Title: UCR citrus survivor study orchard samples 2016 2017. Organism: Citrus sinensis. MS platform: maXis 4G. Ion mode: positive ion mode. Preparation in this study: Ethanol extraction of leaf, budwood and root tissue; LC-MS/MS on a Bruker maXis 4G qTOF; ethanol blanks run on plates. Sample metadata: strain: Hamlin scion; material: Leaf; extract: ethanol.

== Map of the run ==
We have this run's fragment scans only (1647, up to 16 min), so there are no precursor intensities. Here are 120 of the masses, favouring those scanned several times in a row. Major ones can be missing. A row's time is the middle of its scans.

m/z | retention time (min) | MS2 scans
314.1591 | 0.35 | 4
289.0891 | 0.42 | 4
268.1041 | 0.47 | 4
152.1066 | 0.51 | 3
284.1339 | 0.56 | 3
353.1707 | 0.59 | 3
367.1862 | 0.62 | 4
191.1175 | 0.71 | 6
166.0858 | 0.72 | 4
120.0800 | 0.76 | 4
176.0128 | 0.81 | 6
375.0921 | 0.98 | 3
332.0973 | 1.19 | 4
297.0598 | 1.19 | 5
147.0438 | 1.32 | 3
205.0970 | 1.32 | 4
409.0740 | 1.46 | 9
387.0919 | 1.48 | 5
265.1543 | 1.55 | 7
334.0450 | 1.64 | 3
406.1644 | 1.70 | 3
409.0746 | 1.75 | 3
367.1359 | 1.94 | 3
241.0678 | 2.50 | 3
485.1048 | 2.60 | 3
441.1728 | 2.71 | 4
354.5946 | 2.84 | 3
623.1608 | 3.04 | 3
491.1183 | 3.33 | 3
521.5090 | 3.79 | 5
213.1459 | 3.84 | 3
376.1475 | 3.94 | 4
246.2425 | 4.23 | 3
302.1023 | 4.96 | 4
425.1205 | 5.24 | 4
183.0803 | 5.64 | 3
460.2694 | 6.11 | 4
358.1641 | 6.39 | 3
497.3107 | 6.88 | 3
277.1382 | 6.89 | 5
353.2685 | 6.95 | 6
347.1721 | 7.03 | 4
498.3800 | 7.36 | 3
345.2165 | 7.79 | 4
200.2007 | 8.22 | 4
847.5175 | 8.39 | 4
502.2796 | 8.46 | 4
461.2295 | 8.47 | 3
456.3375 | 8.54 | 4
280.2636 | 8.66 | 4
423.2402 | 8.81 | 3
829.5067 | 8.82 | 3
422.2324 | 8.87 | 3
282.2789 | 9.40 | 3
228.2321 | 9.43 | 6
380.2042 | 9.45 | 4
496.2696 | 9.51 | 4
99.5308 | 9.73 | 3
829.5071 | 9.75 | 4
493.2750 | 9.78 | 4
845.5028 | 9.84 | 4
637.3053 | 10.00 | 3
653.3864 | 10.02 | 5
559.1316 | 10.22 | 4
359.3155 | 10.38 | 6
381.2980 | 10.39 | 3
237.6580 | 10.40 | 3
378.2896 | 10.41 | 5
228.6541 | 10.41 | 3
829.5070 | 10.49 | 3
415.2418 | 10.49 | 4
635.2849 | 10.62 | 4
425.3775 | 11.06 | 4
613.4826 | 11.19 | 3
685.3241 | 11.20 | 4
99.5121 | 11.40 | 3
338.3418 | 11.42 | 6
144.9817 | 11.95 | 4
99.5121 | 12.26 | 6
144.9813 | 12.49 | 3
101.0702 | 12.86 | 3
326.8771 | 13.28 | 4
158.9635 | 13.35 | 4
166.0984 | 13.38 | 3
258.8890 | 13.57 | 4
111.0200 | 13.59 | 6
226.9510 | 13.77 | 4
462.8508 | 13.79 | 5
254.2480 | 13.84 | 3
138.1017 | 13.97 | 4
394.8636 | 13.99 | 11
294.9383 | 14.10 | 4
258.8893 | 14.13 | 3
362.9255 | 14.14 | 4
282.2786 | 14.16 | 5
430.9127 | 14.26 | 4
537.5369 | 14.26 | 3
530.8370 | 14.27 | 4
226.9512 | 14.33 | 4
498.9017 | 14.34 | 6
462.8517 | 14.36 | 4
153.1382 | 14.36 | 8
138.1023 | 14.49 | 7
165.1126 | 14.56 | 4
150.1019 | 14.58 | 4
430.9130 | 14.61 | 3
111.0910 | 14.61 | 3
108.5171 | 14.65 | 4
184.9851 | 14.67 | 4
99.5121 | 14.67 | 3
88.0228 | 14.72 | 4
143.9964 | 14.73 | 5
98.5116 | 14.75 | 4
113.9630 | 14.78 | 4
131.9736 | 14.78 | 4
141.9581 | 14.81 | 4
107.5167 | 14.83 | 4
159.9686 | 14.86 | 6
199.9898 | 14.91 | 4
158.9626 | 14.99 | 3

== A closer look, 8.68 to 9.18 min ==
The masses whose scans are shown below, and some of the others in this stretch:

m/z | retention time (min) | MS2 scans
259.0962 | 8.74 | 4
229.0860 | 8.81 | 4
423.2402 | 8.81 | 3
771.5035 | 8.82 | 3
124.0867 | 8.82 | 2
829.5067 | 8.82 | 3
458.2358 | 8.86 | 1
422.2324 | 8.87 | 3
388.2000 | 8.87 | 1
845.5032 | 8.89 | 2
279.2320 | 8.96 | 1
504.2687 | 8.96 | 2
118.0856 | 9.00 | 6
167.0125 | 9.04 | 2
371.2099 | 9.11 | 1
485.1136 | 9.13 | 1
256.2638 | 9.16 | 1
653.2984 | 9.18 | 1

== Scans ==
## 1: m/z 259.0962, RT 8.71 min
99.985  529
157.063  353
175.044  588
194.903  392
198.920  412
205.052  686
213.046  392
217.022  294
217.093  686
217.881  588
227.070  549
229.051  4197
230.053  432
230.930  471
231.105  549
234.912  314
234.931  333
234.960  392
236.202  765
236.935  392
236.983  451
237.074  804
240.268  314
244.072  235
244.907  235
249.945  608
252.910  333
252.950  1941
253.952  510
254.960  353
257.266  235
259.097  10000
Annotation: Best ion formula, uncertain: C15H15O4+.

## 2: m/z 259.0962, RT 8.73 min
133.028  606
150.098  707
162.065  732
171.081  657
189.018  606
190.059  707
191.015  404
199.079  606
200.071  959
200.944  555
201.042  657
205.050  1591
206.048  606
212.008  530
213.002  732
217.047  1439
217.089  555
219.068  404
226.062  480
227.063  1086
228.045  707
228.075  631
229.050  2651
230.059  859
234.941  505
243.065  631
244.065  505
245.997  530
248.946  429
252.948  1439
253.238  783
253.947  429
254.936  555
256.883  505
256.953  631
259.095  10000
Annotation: Ion formula C15H15O4+; adduct and structure open.

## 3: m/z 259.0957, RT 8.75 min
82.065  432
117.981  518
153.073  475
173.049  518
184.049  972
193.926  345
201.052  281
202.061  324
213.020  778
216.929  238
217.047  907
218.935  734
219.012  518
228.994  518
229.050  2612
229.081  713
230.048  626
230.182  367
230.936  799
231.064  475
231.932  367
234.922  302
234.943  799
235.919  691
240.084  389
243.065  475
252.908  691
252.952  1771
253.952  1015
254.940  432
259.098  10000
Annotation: Ion formula C15H15O4+; adduct and structure open. A better scan would help confirm this.

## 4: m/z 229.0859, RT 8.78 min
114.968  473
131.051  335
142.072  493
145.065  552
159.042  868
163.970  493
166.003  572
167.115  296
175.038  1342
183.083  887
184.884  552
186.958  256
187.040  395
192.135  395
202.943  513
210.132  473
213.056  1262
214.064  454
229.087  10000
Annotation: Likely formula C14H12O3 ([M+H]+, ion C14H13O3+).

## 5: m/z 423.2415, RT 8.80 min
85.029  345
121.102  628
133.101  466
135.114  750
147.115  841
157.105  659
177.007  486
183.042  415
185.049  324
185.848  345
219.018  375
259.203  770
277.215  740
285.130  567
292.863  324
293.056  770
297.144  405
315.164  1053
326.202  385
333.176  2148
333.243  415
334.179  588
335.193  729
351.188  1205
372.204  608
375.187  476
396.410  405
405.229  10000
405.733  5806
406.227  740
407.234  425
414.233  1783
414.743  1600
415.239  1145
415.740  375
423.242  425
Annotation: Losses from the precursor: H2O to 405.229. Small ions: 121.102 C9H13+.

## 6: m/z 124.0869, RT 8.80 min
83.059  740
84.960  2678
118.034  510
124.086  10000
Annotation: Best ion formula, uncertain: C6H10N3+.

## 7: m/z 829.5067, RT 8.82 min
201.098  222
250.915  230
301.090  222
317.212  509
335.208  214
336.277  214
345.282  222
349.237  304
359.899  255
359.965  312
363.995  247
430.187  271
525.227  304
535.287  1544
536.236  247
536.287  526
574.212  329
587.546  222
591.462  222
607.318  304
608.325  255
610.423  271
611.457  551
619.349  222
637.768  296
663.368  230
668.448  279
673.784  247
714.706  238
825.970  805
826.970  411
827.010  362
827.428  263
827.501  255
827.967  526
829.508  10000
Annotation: Best ion formula, uncertain: C45H74NaO12+.

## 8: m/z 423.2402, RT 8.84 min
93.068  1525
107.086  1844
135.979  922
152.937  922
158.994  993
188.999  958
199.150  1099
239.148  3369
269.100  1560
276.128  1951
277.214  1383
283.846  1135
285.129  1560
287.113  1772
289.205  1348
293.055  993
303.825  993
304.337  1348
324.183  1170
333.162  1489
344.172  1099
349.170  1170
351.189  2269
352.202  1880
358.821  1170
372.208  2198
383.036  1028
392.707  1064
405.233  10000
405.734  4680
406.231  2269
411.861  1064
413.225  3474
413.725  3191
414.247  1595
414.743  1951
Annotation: Small ions: 107.086 C8H11+.

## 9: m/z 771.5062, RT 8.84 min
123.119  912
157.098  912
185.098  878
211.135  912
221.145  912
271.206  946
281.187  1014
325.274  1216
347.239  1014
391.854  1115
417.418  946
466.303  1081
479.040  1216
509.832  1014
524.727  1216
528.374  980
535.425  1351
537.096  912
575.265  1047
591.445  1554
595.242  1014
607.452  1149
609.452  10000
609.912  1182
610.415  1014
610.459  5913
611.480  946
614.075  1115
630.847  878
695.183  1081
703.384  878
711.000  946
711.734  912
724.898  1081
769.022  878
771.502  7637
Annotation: Losses from the precursor: C6H10O5 to 609.452, C6H12O6 to 591.445.

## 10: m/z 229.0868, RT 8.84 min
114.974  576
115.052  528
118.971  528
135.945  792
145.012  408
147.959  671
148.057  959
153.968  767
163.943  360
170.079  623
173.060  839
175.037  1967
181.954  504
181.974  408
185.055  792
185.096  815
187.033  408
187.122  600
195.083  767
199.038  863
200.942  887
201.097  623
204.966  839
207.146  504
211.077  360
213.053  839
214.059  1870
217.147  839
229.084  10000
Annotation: Best ion formula, uncertain: C14H13O3+.

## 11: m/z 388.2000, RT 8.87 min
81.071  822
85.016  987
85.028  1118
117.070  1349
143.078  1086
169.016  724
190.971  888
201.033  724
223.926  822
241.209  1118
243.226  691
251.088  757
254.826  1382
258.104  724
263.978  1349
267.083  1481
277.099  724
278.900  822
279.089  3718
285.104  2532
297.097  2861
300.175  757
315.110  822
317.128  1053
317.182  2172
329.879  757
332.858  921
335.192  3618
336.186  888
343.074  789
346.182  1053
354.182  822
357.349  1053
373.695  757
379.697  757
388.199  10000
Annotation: Small ions: 117.070 C9H9+, 85.028 C4H5O2+.

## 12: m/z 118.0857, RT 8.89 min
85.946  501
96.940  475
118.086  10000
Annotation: Ion formula C5H12NO2+; adduct and structure open. A better scan would help confirm this.

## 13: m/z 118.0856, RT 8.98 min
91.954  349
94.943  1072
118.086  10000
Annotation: Ion formula C5H12NO2+; adduct and structure open. A better scan would help confirm this.

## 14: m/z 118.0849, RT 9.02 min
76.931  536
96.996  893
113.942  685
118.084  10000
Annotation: Reads as inorganic or metal-containing ion. A better scan would help confirm this. (p = 0.75)

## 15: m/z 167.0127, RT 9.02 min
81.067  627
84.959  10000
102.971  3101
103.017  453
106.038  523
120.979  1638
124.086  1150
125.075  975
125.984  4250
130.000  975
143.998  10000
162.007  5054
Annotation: Reads as inorganic or metal-containing ion. (p = 0.80)

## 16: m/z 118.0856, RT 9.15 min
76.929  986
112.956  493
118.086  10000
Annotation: Best ion formula, uncertain: C5H12NO2+.

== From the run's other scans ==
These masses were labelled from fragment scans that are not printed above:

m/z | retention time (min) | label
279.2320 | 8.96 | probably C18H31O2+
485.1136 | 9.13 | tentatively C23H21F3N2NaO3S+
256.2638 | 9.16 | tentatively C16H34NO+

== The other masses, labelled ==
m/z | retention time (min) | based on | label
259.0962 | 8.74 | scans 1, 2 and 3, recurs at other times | tentatively C15H15O4+ (perhaps background, or a peak's tail)
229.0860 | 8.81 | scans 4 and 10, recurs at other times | probably C14H12O3 [M+H]+ (perhaps background, or a peak's tail)
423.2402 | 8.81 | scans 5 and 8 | unknown
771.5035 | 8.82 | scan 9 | unknown
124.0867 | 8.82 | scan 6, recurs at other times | tentatively C6H10N3+ (perhaps background, or a peak's tail)
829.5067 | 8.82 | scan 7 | tentatively C45H74NaO12+
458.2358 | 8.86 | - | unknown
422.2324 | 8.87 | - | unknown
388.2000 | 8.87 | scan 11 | unknown
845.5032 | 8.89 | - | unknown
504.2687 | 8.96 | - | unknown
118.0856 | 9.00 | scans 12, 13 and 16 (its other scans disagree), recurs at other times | probably C5H12NO2+ (perhaps background, or a peak's tail)
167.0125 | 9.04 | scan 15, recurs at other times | probably an inorganic or metal-containing ion (perhaps background, or a peak's tail)
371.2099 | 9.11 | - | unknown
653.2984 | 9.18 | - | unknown